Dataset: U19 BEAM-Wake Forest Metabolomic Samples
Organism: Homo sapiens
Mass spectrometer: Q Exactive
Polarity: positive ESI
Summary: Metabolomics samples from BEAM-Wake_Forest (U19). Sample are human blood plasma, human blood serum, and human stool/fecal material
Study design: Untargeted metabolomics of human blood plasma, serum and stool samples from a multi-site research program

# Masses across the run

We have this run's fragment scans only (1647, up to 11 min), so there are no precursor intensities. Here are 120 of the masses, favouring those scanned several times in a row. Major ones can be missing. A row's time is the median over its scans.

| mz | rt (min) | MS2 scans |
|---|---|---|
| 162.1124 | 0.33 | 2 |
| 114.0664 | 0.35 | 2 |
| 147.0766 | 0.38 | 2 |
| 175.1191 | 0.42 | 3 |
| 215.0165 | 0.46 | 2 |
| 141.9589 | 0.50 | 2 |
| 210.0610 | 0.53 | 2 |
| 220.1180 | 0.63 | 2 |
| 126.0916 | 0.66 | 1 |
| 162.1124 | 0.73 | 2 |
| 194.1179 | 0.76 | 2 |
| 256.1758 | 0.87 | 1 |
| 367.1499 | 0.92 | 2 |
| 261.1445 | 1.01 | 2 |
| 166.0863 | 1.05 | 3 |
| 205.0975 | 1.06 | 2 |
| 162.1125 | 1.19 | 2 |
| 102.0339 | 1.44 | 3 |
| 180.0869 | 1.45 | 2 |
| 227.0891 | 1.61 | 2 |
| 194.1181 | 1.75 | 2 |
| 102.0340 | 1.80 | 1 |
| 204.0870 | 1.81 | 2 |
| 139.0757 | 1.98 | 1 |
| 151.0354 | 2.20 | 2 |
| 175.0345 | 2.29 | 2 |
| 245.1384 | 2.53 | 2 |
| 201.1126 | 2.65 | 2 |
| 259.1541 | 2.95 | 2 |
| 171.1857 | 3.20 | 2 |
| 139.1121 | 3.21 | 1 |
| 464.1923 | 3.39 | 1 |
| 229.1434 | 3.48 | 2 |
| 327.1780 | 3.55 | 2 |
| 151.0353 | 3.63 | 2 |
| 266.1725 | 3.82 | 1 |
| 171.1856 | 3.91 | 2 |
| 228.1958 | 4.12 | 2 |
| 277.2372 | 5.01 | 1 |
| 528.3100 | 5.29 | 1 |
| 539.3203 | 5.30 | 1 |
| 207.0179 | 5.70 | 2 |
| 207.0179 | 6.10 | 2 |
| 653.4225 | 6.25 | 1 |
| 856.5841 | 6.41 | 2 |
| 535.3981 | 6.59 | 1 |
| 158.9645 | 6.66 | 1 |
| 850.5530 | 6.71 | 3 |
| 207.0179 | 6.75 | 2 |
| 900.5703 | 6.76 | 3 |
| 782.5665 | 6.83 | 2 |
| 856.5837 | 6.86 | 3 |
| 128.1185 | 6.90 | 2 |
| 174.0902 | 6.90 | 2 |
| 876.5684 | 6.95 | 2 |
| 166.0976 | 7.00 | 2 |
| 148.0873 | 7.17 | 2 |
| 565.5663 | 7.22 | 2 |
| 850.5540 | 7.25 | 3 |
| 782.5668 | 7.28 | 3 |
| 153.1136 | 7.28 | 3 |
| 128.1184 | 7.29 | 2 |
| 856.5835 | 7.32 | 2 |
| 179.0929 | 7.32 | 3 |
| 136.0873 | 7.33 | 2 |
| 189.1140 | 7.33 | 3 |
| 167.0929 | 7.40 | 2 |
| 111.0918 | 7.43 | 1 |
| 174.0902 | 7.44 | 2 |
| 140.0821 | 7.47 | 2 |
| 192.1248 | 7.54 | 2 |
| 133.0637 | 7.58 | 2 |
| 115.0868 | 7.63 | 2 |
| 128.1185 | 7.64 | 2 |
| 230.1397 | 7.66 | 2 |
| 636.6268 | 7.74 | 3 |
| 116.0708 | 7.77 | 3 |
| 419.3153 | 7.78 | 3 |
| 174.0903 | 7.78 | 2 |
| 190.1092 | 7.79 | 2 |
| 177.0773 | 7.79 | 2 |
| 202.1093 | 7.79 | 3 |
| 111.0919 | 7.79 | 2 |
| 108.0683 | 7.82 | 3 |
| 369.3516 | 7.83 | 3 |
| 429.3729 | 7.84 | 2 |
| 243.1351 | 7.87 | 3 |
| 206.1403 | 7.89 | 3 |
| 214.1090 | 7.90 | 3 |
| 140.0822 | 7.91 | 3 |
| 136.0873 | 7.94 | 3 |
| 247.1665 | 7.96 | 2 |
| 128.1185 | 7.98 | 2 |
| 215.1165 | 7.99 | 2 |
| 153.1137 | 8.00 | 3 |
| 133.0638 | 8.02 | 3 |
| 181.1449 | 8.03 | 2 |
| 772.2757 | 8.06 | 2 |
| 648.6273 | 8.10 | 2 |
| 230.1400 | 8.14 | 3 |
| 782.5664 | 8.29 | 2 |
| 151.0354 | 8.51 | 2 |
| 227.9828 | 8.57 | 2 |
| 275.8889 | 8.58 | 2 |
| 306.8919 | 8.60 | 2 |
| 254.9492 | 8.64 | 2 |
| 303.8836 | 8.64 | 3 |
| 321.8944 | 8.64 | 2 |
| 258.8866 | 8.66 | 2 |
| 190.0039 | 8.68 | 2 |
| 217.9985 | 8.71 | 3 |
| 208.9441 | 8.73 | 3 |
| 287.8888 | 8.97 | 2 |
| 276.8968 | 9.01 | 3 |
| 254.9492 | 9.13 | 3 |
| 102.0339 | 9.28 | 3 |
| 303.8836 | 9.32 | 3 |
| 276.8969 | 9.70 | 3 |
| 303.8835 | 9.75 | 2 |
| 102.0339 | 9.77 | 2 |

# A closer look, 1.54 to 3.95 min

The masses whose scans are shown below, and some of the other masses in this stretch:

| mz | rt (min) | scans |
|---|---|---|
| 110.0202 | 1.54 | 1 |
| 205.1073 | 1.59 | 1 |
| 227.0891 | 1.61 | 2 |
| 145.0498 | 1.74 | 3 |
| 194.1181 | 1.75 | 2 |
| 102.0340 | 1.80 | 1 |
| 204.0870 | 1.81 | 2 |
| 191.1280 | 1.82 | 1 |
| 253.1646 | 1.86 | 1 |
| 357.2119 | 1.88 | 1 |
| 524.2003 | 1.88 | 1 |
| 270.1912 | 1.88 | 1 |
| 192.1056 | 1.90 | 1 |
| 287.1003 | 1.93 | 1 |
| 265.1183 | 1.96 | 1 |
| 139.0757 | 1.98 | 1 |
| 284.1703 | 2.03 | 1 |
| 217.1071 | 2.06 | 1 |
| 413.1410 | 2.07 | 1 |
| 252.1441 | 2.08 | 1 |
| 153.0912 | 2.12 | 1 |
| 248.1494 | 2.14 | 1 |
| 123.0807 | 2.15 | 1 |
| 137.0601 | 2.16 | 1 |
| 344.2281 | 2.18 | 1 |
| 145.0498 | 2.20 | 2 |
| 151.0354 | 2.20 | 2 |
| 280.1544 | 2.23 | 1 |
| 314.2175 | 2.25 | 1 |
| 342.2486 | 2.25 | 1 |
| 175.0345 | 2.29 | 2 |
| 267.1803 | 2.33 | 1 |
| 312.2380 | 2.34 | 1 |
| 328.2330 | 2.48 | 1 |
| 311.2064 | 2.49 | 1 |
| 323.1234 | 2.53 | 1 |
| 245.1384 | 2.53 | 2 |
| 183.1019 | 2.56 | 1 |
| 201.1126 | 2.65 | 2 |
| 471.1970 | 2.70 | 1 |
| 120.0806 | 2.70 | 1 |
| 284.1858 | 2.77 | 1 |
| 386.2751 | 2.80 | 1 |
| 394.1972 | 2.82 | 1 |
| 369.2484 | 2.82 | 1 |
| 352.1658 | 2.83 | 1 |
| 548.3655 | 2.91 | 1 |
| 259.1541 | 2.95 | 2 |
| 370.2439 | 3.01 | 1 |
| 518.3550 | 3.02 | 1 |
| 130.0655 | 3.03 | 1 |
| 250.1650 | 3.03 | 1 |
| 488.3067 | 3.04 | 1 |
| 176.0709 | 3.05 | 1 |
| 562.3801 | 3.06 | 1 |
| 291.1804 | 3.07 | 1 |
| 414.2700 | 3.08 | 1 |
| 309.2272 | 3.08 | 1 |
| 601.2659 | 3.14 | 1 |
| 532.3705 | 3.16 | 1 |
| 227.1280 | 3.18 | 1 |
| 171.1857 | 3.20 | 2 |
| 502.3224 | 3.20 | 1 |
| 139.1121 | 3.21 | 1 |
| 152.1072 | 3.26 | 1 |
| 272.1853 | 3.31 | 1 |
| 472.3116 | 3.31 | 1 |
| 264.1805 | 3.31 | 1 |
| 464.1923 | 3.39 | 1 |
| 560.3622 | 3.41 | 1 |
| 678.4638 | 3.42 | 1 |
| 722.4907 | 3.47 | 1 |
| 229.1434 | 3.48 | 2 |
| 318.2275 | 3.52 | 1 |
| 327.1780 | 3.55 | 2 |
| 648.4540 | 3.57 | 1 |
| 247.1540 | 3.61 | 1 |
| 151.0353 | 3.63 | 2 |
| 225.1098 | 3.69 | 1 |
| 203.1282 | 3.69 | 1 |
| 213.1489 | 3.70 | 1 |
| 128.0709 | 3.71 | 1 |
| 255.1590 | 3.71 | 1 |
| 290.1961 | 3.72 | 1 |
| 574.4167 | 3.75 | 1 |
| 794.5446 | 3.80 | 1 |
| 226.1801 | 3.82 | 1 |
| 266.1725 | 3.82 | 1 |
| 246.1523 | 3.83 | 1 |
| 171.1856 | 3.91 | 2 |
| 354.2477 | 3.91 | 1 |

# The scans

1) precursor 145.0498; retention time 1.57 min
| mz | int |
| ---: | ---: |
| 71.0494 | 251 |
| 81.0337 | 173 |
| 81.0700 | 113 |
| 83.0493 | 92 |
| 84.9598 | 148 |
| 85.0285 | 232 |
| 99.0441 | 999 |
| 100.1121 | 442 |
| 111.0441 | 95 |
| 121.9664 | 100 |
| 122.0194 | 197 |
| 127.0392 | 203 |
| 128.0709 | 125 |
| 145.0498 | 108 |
The ion is C6H9O4+.
Assigned peaks:
  71.0494 C4H7O+ loss of C2H2O3
  81.0337 C5H5O+ loss of CH2O2 + H2O
  83.0493 C5H7O+ loss of CH2O3
  85.0285 C4H5O2+ loss of C2H4O2
  99.0441 C5H7O2+ loss of CH2O2
  127.0392 C6H7O3+ loss of H2O
  145.0498 precursor

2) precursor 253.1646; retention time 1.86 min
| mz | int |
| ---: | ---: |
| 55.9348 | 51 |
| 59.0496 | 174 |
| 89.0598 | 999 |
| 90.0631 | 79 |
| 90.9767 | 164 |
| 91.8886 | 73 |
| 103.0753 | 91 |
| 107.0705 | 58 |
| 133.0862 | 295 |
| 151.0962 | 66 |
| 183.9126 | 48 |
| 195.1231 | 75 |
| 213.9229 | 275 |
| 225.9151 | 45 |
C11H25O6+; most likely C11H24O6 as [M+H]+. No structure assigned. Class: Organooxygen compounds.
Chance of each structure for C11H24O6 [M+H]+:
  OCCCOCCOCCOCCOCCO (in silico), p=0.10
  2,5,8,11,14-Pentaoxahexadecan-16-ol, COCCOCCOCCOCCOCCO, p=0.05
  other, p=0.85
Assigned peaks:
  59.0496 C3H7O+
  89.0598 C4H9O2+
  103.0753 C5H11O2+
  107.0705 C4H11O3+
  133.0862 C6H13O3+
  151.0962 C6H15O4+
  195.1231 C8H19O5+ loss of C3H6O

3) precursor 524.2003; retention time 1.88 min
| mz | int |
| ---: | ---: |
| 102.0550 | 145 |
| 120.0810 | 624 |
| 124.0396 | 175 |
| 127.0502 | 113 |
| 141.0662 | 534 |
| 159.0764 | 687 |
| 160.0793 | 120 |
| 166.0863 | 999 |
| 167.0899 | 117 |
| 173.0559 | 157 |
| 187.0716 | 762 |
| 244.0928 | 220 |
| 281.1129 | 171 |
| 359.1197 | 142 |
C22H30N5O10+; most likely C22H29N5O10 as [M+H]+. No structure assigned. Class: Polypeptides.
Assigned peaks:
  102.0550 C4H8NO2+
  120.0810 C8H10N+
  124.0396 C6H6NO2+
  127.0502 C5H7N2O2+
  141.0662 C6H9N2O2+
  159.0764 C6H11N2O3+
  166.0863 C9H12NO2+
  173.0559 C6H9N2O4+
  187.0716 C7H11N2O4+
  244.0928 C9H14N3O5+
  281.1129 C13H17N2O5+
  359.1197 C13H19N4O8+

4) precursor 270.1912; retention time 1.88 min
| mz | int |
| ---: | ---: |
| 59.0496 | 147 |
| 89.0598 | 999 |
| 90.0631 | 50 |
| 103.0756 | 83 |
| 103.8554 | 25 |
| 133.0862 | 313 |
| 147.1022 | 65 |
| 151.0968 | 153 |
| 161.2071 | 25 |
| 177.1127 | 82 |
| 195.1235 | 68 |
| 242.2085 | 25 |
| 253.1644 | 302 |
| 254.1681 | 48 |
Elutes with scan 2, and together they fit one molecule, C11H24O6, as [M+H]+ there and [M+NH4]+ here. So this ion is probably C11H28NO6+.
Chance of each structure for C11H24O6 [M+NH4]+:
  CC(CO)OCCOCCOCCOCCO (in silico), p=0.10
  CC(O)COCCOCCOCCOCCO, p=0.10
  2,5,8,11,14-Pentaoxahexadecan-16-ol, COCCOCCOCCOCCOCCO, p=0.07
  other, p=0.73
Assigned peaks:
  59.0496 C3H7O+
  89.0598 C4H9O2+
  103.0756 C5H11O2+
  133.0862 C6H13O3+
  147.1022 C7H15O3+
  151.0968 C6H15O4+
  177.1127 C8H17O4+
  195.1235 C8H19O5+ loss of C3H9NO
  253.1644 C11H25O6+ loss of NH3

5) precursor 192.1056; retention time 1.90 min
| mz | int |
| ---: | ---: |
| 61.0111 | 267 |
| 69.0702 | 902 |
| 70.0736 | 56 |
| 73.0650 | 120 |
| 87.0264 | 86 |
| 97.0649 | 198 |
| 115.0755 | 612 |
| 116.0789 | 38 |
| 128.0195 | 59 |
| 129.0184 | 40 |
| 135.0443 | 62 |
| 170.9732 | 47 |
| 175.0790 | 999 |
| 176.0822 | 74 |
The ion is C8H18NO2S+.
Assigned peaks:
  61.0111 C2H5S+
  69.0702 C5H9+
  73.0650 C4H9O+
  87.0264 C4H7S+
  97.0649 C6H9O+
  115.0755 C6H11O2+ loss of C2H7NS
  175.0790 C8H15O2S+ loss of NH3

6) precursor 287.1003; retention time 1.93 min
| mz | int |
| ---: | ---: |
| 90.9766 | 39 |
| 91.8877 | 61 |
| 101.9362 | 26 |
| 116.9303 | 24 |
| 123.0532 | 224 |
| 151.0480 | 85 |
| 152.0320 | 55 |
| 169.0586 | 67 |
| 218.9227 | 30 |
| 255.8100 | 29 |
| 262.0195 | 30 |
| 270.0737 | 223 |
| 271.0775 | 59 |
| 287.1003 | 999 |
C13H16N2O4, seen as [M+Na]+; assigned to Phenylacetylglutamine, NC(=O)CCC(NC(=O)Cc1ccccc1)C(=O)O. Class: Carboxylic acids and derivatives.
Chance of each structure for C13H16N2O4 [M+Na]+:
  Phenylacetylglutamine, NC(=O)CCC(NC(=O)Cc1ccccc1)C(=O)O, p=0.91
  other, p=0.09
Assigned peaks:
  123.0532 C4H8N2NaO+
  151.0480 C5H8N2NaO2+
  152.0320 C5H7NNaO3+
  169.0586 C5H10N2NaO3+
  270.0737 C13H13NNaO4+ loss of NH3
  287.1003 precursor

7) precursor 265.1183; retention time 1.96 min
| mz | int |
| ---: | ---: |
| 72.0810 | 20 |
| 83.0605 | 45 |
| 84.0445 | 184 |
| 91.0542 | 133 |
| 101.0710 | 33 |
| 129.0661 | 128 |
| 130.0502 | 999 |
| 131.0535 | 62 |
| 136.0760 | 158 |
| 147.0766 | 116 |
Appears at about the same time as scan 6, and together they fit one molecule, C13H16N2O4, as [M+Na]+ there and [M+H]+ here. C13H16N2O4, seen as [M+H]+. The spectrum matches Phenylacetylglutamine, OC(Cc1ccccc1)=NC(CCC(=N)O)C(=O)O (MSI level 2). No standard was run, so an isomer is possible. Class: Organic acids and derivatives / Carboxylic acids and derivatives.
Assigned peaks:
  83.0605 C4H7N2+
  84.0445 C4H6NO+
  91.0542 C7H7+ benzyl/tropylium
  101.0710 C4H9N2O+
  129.0661 C5H9N2O2+
  130.0502 C5H8NO3+ from *C(CCC(=N)O)C(=O)O
  136.0760 C8H10NO+ from *N=C(O)Cc1ccccc1
  147.0766 C5H11N2O3+

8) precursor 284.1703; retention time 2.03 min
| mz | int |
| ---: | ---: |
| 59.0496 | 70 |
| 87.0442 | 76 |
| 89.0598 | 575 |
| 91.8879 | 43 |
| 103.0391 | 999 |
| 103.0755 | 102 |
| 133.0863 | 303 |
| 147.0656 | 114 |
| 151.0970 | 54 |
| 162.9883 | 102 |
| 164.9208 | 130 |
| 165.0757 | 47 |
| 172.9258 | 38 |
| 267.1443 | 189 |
C11H26NO7+; most likely C11H22O7 as [M+NH4]+. No structure assigned. Class: Carboxylic acids and derivatives.
Assigned peaks:
  59.0496 C3H7O+
  87.0442 C4H7O2+
  89.0598 C4H9O2+
  103.0391 C4H7O3+
  103.0755 C5H11O2+
  133.0863 C6H13O3+
  147.0656 C6H11O4+
  151.0970 C6H15O4+
  165.0757 C6H13O5+
  267.1443 C11H23O7+ loss of NH3

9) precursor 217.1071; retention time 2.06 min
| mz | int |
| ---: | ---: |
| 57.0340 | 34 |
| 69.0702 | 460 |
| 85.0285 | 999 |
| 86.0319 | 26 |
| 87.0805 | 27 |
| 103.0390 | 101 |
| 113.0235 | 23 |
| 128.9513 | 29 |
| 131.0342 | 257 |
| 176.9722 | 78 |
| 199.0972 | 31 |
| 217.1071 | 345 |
Ion formula probably C10H17O5+.
Assigned peaks:
  69.0702 C5H9+
  85.0285 C4H5O2+
  103.0390 C4H7O3+
  131.0342 C5H7O4+ loss of C5H10O
  217.1071 precursor

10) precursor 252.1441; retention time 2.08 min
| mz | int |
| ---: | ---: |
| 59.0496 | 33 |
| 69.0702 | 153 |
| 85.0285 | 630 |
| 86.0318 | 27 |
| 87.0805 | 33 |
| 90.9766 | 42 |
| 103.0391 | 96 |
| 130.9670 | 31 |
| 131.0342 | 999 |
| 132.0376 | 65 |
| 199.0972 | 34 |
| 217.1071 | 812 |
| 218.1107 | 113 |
C10H22NO6+; most likely C10H18O6 as [M+NH4]+. No structure assigned.
Assigned peaks:
  69.0702 C5H9+
  85.0285 C4H5O2+
  103.0391 C4H7O3+
  131.0342 C5H7O4+
  217.1071 C10H17O5+ loss of H2O + NH3

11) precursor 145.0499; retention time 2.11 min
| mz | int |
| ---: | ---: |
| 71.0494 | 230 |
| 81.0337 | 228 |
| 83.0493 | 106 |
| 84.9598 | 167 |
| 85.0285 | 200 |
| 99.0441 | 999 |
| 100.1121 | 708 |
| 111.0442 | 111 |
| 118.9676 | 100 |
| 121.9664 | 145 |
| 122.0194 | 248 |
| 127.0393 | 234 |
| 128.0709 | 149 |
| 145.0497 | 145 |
The ion is C6H9O4+.
Assigned peaks:
  71.0494 C4H7O+ loss of C2H2O3
  81.0337 C5H5O+ loss of CH2O2 + H2O
  83.0493 C5H7O+ loss of CH2O3
  85.0285 C4H5O2+ loss of C2H4O2
  99.0441 C5H7O2+ loss of CH2O2
  127.0393 C6H7O3+ loss of H2O
  145.0497 precursor

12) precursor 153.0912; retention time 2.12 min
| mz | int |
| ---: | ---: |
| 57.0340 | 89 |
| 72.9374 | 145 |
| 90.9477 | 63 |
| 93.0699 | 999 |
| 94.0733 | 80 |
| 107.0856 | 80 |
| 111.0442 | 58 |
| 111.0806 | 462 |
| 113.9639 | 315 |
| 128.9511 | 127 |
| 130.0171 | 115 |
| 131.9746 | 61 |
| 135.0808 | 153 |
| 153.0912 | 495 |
The ion is C9H13O2+.
Assigned peaks:
  57.0340 C3H5O+ loss of C6H8O
  93.0699 C7H9+ loss of C2H4O2
  107.0856 C8H11+ loss of CH2O2
  111.0442 C6H7O2+ loss of C3H6
  111.0806 C7H11O+ loss of C2H2O
  135.0808 C9H11O+ loss of H2O
  153.0912 precursor

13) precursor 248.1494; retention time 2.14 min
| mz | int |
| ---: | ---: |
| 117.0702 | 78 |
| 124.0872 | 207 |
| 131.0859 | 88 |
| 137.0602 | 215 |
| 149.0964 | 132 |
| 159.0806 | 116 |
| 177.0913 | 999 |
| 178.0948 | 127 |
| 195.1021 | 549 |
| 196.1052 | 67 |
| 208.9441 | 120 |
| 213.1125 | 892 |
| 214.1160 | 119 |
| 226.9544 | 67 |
C11H22NO5+; most likely C11H18O5 as [M+NH4]+. No structure assigned.
Assigned peaks:
  117.0702 C9H9+
  131.0859 C10H11+
  137.0602 C8H9O2+
  149.0964 C10H13O+
  159.0806 C11H11O+
  177.0913 C11H13O2+
  195.1021 C11H15O3+ loss of 2 H2O + NH3
  213.1125 C11H17O4+ loss of H2O + NH3

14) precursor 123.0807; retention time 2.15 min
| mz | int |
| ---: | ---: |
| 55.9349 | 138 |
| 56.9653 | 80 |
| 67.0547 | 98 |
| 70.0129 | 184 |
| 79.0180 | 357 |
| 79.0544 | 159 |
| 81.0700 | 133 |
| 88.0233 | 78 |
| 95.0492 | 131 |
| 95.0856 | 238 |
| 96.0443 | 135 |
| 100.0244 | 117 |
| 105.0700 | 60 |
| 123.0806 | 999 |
C8H11O+; most likely C8H10O as [M+H]+. No structure assigned.
Assigned peaks:
  67.0547 C5H7+ loss of C3H4O
  79.0180 C5H3O+ loss of C3H8
  79.0544 C6H7+ loss of C2H4O
  81.0700 C6H9+ loss of C2H2O
  95.0492 C6H7O+ loss of C2H4
  95.0856 C7H11+ loss of CO
  105.0700 C8H9+ loss of H2O
  123.0806 precursor

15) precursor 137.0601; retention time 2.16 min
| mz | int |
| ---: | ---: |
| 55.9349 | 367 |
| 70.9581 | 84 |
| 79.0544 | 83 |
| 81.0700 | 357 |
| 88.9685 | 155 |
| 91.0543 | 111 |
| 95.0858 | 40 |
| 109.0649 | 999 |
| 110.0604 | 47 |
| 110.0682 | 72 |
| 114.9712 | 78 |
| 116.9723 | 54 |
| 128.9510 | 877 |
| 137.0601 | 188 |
The ion is C8H9O2+.
Chance of each structure for C8H8O2 [M+H]+:
  alpha-Methyl-2-furanacrolein, CC(C=O)=Cc1ccco1, p=0.13
  cyclohexa-2,6-diene-1,2-dicarbaldehyde, O=CC1=CCCC=C1C=O, p=0.03
  3-(5-Methyl-2-furyl)prop-2-enal, Cc1ccc(C=CC=O)o1, p=0.03
  other, p=0.81
Assigned peaks:
  79.0544 C6H7+ loss of C2H2O2
  81.0700 C6H9+ loss of C2O2
  91.0543 C7H7+ loss of CH2O2
  109.0649 C7H9O+ loss of CO
  137.0601 precursor

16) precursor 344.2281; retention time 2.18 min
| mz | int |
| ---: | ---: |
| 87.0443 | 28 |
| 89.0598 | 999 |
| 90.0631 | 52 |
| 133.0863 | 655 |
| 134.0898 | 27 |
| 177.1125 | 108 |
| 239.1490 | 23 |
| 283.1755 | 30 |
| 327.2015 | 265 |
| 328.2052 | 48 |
[M+NH4]+ of C14H30O8: heptaethylene glycol, OCCOCCOCCOCCOCCOCCOCCO, or an isomer much like it. Class: Organooxygen compounds.
Chance of each structure for C14H30O8 [M+NH4]+:
  heptaethylene glycol, OCCOCCOCCOCCOCCOCCOCCO, p=0.48
  other, p=0.52
Assigned peaks:
  89.0598 C4H9O2+
  133.0863 C6H13O3+
  177.1125 C8H17O4+
  327.2015 C14H31O8+ loss of NH3

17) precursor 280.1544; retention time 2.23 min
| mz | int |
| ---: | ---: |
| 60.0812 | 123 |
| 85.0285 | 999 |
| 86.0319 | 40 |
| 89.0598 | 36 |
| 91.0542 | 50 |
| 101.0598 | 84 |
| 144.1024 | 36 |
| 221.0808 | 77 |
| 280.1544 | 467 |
[M]+, C15H22NO4, C[N+](C)(C)CC(CC(=O)O)OC(=O)Cc1ccccc1, Phenylacetyl-carnitine [level 2].
Assigned peaks:
  60.0812 C3H10N+ protonated trimethylamine
  85.0285 C4H5O2+ acylcarnitine marker
  91.0542 C7H7+ benzyl/tropylium
  144.1024 C7H14NO2+
  221.0808 C12H13O4+ from *CC(CC(=O)O)OC(=O)Cc1ccccc1
  280.1544 precursor

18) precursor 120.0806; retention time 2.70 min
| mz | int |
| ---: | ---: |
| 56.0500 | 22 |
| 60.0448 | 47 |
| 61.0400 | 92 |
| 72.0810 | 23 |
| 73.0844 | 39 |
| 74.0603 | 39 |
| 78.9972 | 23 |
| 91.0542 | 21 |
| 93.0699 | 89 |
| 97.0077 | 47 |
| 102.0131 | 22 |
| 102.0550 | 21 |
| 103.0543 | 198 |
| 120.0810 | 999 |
Ion formula probably C8H10N+. May be an in-source fragment.

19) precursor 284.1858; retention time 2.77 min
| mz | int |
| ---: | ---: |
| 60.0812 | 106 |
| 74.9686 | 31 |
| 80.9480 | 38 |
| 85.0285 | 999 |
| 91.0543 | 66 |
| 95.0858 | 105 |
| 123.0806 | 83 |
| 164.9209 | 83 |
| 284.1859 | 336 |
The ion is C15H26NO4+. Class: Fatty Acyls.
Assigned peaks:
  60.0812 C3H10N+
  85.0285 C4H5O2+
  91.0543 C7H7+
  95.0858 C7H11+
  123.0806 C8H11O+
  284.1859 precursor

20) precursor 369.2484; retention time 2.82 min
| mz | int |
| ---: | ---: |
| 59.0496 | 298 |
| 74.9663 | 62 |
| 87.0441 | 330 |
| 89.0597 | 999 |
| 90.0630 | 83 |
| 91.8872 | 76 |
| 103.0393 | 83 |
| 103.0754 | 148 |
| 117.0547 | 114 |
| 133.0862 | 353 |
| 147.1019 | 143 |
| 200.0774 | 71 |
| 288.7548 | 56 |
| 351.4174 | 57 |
C17H37O8+; most likely C17H36O8 as [M+H]+. No structure assigned. Class: Organooxygen compounds.
Assigned peaks:
  59.0496 C3H7O+
  87.0441 C4H7O2+
  89.0597 C4H9O2+
  103.0393 C4H7O3+
  103.0754 C5H11O2+
  117.0547 C5H9O3+
  133.0862 C6H13O3+
  147.1019 C7H15O3+

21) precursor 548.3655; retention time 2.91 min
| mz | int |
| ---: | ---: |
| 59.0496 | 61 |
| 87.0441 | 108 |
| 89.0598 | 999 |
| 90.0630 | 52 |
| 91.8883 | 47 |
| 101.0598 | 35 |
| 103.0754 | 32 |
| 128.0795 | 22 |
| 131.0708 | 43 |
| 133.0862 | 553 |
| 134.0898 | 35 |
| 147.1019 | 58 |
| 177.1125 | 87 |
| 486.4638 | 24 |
C24H54NO12+; most likely C24H50O12 as [M+NH4]+. No structure assigned. Class: Organooxygen compounds.
Chance of each structure for C24H50O12 [M+NH4]+:
  CCOCCOCCOCCOCCOCCOCCOCCOCCOCCOCCOCCO (in silico), p=0.13
  other, p=0.87
Assigned peaks:
  59.0496 C3H7O+
  87.0441 C4H7O2+
  89.0598 C4H9O2+
  131.0708 C6H11O3+
  133.0862 C6H13O3+
  147.1019 C7H15O3+
  177.1125 C8H17O4+

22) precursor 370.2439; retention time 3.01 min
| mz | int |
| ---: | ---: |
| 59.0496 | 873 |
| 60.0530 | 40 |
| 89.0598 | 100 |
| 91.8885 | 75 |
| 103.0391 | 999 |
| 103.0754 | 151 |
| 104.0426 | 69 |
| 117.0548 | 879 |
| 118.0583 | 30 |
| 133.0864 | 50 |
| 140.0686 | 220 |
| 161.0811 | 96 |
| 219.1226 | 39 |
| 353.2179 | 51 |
C16H36NO8+; most likely C16H32O8 as [M+NH4]+. No structure assigned. Class: Carboxylic acids and derivatives.
Chance of each structure for C16H32O8 [M+NH4]+:
  CC(C)(C)OC(=O)COCCOCCOCCOCCOCCO, p=0.19
  other, p=0.81
Assigned peaks:
  59.0496 C3H7O+
  89.0598 C4H9O2+
  103.0391 C4H7O3+
  103.0754 C5H11O2+
  117.0548 C5H9O3+
  133.0864 C6H13O3+
  161.0811 C7H13O4+
  353.2179 C16H33O8+ loss of NH3

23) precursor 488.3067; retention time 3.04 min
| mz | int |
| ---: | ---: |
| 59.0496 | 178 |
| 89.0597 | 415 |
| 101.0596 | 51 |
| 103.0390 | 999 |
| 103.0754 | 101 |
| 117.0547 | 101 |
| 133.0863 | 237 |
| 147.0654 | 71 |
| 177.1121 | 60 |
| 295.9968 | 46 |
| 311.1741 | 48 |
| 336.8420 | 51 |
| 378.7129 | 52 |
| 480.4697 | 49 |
C21H46NO11+; most likely C21H42O11 as [M+NH4]+. No structure assigned. Class: Carboxylic acids and derivatives.
Chance of each structure for C21H42O11 [M+NH4]+:
  CCOC(=O)COCCOCCOCCOCCOCCOCCOCCOCCOC, p=0.10
  CCOCCOCCOCCOCCOCCOCCOCCOCCOCC(=O)OC, p=0.05
  CC(C)(C)OC(=O)COCCOCCOCCOCCOCCOCCOCCOCO (in silico), p=0.04
  other, p=0.81
Assigned peaks:
  59.0496 C3H7O+
  89.0597 C4H9O2+
  101.0596 C5H9O2+
  103.0390 C4H7O3+
  103.0754 C5H11O2+
  117.0547 C5H9O3+
  133.0863 C6H13O3+
  147.0654 C6H11O4+
  177.1121 C8H17O4+

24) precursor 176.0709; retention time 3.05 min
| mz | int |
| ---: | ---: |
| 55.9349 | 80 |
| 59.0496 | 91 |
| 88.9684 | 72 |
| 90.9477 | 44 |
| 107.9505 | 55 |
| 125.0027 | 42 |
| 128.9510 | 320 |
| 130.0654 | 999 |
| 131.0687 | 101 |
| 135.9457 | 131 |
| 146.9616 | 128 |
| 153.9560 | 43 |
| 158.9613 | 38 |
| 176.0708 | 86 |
C10H9NO2, seen as [M+H]+; assigned to Indole-3-acetic acid, O=C(O)Cc1c[nH]c2ccccc12. Class: Indoles and derivatives.
Chance of each structure for C10H9NO2 [M+H]+:
  Indole-3-acetic acid, O=C(O)Cc1c[nH]c2ccccc12, p=0.90
  other, p=0.10
Assigned peaks:
  130.0654 C9H8N+ indolylmethyl (quinolinium)
  176.0708 precursor

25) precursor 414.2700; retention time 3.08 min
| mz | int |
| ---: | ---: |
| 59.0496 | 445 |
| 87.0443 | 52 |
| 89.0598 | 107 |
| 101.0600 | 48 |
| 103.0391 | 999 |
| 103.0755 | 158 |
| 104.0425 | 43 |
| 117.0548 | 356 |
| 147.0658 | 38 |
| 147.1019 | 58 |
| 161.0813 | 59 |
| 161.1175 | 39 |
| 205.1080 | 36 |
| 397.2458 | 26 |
C18H40NO9+; most likely C18H36O9 as [M+NH4]+. No structure assigned. Class: Carboxylic acids and derivatives.
Chance of each structure for C18H36O9 [M+NH4]+:
  COC(=O)COCCOCCOCCOCCOCCOCCOC(C)C, p=0.24
  COCCOCCOCCOCCOCCOCCOCC(=O)OC(C)C (in silico), p=0.03
  other, p=0.73
Assigned peaks:
  59.0496 C3H7O+
  87.0443 C4H7O2+
  89.0598 C4H9O2+
  101.0600 C5H9O2+
  103.0391 C4H7O3+
  103.0755 C5H11O2+
  117.0548 C5H9O3+
  147.1019 C7H15O3+
  161.0813 C7H13O4+

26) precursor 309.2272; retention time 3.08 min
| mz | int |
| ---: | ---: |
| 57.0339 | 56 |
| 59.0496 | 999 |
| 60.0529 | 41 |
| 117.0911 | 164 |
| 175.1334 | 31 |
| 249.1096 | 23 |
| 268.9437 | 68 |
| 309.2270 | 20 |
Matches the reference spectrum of PPG (5). Formula C15H32O6, ion [M+H]+, structure CC(O)COC(C)COC(C)COC(C)COC(C)CO. Belongs to Organic oxygen compounds / Organooxygen compounds.
Assigned peaks:
  57.0339 C3H5O+
  59.0496 C3H7O+
  117.0911 C6H13O2+
  175.1334 C9H19O3+
  309.2270 precursor

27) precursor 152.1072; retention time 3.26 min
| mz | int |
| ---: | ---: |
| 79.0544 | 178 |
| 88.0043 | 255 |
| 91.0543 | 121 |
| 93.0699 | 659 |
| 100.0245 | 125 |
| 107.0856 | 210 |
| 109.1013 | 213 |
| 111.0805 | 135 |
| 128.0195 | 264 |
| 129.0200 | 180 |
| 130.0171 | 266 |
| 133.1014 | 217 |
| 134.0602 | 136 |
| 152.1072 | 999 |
The ion is C9H14NO+.
Assigned peaks:
  79.0544 C6H7+ loss of C3H7NO
  91.0543 C7H7+ loss of C2H7NO
  93.0699 C7H9+ loss of C2H5NO
  107.0856 C8H11+ loss of CH3NO
  109.1013 C8H13+ loss of HNCO
  111.0805 C7H11O+ loss of C2H3N
  152.1072 precursor

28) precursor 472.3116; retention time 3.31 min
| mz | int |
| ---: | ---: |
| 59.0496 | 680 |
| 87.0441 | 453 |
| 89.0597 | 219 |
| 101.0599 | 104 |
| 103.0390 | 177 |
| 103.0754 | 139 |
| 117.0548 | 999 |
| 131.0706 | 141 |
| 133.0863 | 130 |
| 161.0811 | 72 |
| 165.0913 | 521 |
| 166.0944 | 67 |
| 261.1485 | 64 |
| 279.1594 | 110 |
C21H46NO10+; most likely C21H42O10 as [M+NH4]+. No structure assigned. Class: Carboxylic acids and derivatives.
Chance of each structure:
  CCCCOCCOCCOCCOCCOCCOCCOCCOCC(=O)OC as [M+NH4]+, p=0.23
  COCCOCCOCCOCCOCCOCCOCCOCC(=O)OC(C)(C)C as [M+NH4]+, p=0.13
  COCCOCCOCCOCCOCCOCCOCCOCCOCCOCCN as [M+H]+, p=0.06
  other, p=0.58
Assigned peaks:
  59.0496 C3H7O+
  87.0441 C4H7O2+
  89.0597 C4H9O2+
  101.0599 C5H9O2+
  103.0390 C4H7O3+
  103.0754 C5H11O2+
  117.0548 C5H9O3+
  131.0706 C6H11O3+
  133.0863 C6H13O3+
  161.0811 C7H13O4+
  165.0913 C10H13O2+

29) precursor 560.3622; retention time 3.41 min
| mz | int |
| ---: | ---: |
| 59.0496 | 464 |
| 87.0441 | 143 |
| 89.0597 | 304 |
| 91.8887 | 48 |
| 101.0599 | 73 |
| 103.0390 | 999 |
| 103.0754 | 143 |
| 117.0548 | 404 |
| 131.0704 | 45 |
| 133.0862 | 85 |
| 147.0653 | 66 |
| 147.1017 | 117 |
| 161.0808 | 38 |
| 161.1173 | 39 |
C25H54NO12+; most likely C25H50O12 as [M+NH4]+. No structure assigned. Class: Carboxylic acids and derivatives.
Chance of each structure for C25H50O12 [M+NH4]+:
  COCCOCCOCCOCCOCCOCCOCCOCCOCCOCC(=O)OC(C)(C)C, p=0.45
  CCCCOCCOCCOCCOCCOCCOCCOCCOCCOCCOCC(=O)OC, p=0.06
  other, p=0.49
Assigned peaks:
  59.0496 C3H7O+
  87.0441 C4H7O2+
  89.0597 C4H9O2+
  101.0599 C5H9O2+
  103.0390 C4H7O3+
  103.0754 C5H11O2+
  117.0548 C5H9O3+
  131.0704 C6H11O3+
  133.0862 C6H13O3+
  147.0653 C6H11O4+
  147.1017 C7H15O3+

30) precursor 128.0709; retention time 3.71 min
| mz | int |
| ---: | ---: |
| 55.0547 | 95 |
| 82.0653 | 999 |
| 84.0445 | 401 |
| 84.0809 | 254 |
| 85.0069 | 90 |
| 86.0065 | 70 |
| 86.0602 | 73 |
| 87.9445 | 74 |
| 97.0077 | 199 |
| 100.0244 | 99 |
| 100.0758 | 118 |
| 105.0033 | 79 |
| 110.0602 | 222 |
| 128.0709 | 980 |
C6H10NO2+; most likely C6H9NO2 as [M+H]+. No structure assigned.
Chance of each structure for C6H11NO3 [M+H-H2O]+:
  Allysine, NC(CCCC=O)C(=O)O, p=0.10
  5-oxo-norleucine, CC(=O)CCC(N)C(=O)O, p=0.05
  other, p=0.85
Assigned peaks:
  55.0547 C4H7+ loss of C2H3NO2
  82.0653 C5H8N+ loss of CH2O2
  84.0445 C4H6NO+ loss of C2H4O
  84.0809 C5H10N+ loss of CO2
  86.0602 C4H8NO+ loss of C2H2O
  100.0758 C5H10NO+ loss of CO
  110.0602 C6H8NO+ loss of H2O
  128.0709 precursor

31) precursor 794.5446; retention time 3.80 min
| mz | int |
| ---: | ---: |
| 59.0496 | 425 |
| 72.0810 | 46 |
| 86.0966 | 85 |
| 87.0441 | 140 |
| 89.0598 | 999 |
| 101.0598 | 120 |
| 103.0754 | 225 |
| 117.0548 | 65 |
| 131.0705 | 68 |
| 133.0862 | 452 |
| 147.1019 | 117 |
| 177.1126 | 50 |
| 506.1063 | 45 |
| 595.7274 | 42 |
Small ions: 147.1019 C7H15O3+, 133.0862 C6H13O3+, 131.0705 C6H11O3+, 117.0548 C5H9O3+, 103.0754 C5H11O2+, 101.0598 C5H9O2+, 89.0598 C4H9O2+, 87.0441 C4H7O2+, 86.0966 C5H12N+, 59.0496 C3H7O+. Often a marker: 133.0862 (polyethylene glycol unit), 89.0598 (polyethylene glycol unit); isomers are possible. No confident formula. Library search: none.

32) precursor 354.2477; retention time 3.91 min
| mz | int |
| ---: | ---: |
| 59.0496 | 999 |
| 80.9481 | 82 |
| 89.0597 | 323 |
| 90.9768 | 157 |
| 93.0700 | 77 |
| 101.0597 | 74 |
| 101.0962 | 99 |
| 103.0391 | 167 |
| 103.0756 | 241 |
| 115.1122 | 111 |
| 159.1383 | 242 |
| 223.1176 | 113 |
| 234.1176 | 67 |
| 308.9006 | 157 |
Ion formula probably C16H36NO7+. A better scan would help confirm this.
Assigned peaks:
  59.0496 C3H7O+
  89.0597 C4H9O2+
  93.0700 C7H9+
  101.0597 C5H9O2+
  101.0962 C6H13O+
  103.0391 C4H7O3+
  103.0756 C5H11O2+
  115.1122 C7H15O+
  159.1383 C9H19O2+
  223.1176 C9H19O6+

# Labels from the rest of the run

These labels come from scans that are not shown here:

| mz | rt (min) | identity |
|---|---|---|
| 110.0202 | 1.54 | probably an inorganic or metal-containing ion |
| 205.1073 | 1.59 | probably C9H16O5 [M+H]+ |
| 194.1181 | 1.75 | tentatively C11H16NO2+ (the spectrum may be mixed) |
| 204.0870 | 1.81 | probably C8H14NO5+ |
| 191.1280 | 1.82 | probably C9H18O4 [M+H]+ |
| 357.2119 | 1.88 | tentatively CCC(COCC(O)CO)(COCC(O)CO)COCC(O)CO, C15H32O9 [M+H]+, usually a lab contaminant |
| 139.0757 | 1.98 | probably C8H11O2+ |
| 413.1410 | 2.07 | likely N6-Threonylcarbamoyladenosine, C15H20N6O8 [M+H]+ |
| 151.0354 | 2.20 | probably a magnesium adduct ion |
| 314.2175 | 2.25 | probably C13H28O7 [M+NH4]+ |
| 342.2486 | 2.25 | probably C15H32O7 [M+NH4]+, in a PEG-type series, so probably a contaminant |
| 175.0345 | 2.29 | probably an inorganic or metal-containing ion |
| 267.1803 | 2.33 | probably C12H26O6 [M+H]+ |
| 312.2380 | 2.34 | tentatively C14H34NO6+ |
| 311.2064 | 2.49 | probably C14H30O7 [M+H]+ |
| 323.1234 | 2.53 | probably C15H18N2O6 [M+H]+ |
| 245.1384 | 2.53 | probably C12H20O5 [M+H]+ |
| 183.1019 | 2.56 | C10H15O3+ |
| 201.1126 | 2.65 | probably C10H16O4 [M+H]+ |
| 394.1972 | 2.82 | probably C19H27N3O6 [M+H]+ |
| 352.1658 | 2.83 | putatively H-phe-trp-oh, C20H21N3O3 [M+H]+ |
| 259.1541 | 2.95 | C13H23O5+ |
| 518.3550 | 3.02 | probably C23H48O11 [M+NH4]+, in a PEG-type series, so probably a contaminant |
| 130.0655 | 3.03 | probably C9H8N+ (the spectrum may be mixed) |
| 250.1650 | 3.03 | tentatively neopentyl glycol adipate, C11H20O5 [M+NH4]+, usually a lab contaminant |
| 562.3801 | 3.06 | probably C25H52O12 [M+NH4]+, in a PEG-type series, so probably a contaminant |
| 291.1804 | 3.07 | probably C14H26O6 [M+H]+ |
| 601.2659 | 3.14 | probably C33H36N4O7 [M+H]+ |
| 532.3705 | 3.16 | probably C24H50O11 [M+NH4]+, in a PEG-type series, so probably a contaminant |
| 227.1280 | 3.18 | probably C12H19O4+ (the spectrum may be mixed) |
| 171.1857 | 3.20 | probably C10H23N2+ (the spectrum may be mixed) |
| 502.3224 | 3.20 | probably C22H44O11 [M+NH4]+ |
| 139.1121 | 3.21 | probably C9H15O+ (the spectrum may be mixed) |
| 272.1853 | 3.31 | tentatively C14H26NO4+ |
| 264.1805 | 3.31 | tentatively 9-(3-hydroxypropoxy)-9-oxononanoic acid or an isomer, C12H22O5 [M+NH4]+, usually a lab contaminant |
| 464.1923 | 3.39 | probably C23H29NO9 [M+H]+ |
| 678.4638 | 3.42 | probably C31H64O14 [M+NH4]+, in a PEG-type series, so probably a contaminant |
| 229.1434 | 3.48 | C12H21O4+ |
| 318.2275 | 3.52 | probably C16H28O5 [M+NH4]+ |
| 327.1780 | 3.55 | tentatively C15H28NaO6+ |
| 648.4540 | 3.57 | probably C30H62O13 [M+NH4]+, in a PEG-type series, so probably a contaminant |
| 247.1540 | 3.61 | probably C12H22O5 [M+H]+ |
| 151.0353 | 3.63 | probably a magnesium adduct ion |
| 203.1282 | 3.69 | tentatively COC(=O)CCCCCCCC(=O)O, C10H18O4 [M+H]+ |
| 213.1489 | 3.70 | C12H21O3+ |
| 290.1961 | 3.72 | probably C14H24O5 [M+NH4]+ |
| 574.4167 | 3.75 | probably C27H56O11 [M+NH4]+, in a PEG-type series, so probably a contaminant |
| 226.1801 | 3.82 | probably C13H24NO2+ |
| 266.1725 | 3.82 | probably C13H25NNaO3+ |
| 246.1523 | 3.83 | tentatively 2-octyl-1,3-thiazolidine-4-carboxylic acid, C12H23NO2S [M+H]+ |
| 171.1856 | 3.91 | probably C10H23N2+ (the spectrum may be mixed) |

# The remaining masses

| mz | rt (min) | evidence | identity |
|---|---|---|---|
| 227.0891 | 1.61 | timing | probably [M+Na]+ of the molecule that gives 205.1073 (C9H16O5) |
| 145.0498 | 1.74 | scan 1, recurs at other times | C6H9O4+ (perhaps background, or a peak's tail) |
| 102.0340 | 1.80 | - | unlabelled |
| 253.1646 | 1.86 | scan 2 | probably C11H24O6 [M+H]+ |
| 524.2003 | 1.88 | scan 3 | probably C22H29N5O10 [M+H]+ |
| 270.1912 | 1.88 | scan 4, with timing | probably [M+NH4]+ of the molecule that gives 253.1646 (C11H24O6) |
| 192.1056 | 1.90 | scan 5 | C8H18NO2S+ |
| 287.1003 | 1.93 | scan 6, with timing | probably [M+Na]+ of the molecule that gives 265.1183 (putatively Phenylacetylglutamine) |
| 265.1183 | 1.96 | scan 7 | putatively Phenylacetylglutamine, C13H16N2O4 [M+H]+ |
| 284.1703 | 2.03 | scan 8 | probably C11H22O7 [M+NH4]+ |
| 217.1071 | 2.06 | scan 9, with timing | probably [M+H-H2O]+ of the molecule that gives 252.1441 (C10H18O6) |
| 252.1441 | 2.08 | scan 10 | probably C10H18O6 [M+NH4]+ |
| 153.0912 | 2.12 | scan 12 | C9H13O2+ |
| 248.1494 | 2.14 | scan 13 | probably C11H18O5 [M+NH4]+ |
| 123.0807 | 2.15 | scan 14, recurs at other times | probably C8H10O [M+H]+ (perhaps background, or a peak's tail) |
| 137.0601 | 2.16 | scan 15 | C8H9O2+ |
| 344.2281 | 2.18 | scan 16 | heptaethylene glycol or an isomer, C14H30O8 [M+NH4]+, usually a lab contaminant |
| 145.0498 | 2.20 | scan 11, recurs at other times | C6H9O4+ (perhaps background, or a peak's tail) |
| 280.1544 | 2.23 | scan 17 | putatively Phenylacetyl-carnitine, C15H22NO4 [M]+ |
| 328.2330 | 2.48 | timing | probably [M+NH4]+ of the molecule that gives 311.2064 (C14H30O7) |
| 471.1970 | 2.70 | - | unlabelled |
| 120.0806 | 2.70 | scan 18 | tentatively C8H10N+ |
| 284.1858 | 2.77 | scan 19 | C15H26NO4+ |
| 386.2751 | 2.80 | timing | probably [M+NH4]+ of the molecule that gives 369.2484 (C17H36O8) |
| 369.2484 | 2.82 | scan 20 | probably C17H36O8 [M+H]+ |
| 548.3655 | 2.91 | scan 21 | probably C24H50O12 [M+NH4]+ |
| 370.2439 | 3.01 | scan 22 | probably C16H32O8 [M+NH4]+ |
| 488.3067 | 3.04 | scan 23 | probably C21H42O11 [M+NH4]+ |
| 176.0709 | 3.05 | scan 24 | Indole-3-acetic acid, C10H9NO2 [M+H]+ |
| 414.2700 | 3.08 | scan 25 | probably C18H36O9 [M+NH4]+ |
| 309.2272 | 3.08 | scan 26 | putatively PPG (5), C15H32O6 [M+H]+, usually a lab contaminant |
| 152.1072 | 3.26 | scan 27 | C9H14NO+ |
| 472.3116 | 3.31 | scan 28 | probably C21H42O10 [M+NH4]+ |
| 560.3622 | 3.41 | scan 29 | probably C25H50O12 [M+NH4]+ |
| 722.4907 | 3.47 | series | probably an ethoxylated polymer, in a series 44.026 Da apart in neutral mass |
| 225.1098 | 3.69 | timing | probably [M+Na]+ of the molecule that gives 203.1282 (tentatively COC(=O)CCCCCCCC(=O)O) |
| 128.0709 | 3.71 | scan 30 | probably C6H9NO2 [M+H]+ |
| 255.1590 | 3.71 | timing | probably [M+H-H2O]+ of the molecule that gives 290.1961 (C14H24O5) |
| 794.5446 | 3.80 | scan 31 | unlabelled |
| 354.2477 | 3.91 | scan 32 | tentatively C16H36NO7+ |

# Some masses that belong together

- At 1.59 min, 2 masses probably come from one molecule, C9H16O5: 205.1073 [M+H]+ and 227.0891 [M+Na]+.
- At 1.86 min, 2 masses probably come from one molecule, C11H24O6: 253.1646 [M+H]+ and 270.1912 [M+NH4]+.
- At 1.96 min, 2 masses probably come from one molecule, putatively Phenylacetylglutamine (C13H16N2O4): 265.1183 [M+H]+ and 287.1003 [M+Na]+.
- At 2.08 min, 2 masses probably come from one molecule, C10H18O6: 252.1441 [M+NH4]+ and 217.1071 [M+H-H2O]+.
- At 2.49 min, 2 masses probably come from one molecule, C14H30O7: 311.2064 [M+H]+ and 328.2330 [M+NH4]+.
- At 2.82 min, 2 masses probably come from one molecule, C17H36O8: 369.2484 [M+H]+ and 386.2751 [M+NH4]+.
- At 3.69 min, 2 masses probably come from one molecule, tentatively COC(=O)CCCCCCCC(=O)O (C10H18O4): 203.1282 [M+H]+ and 225.1098 [M+Na]+.
- At 3.72 min, 2 masses probably come from one molecule, C14H24O5: 290.1961 [M+NH4]+ and 255.1590 [M+H-H2O]+.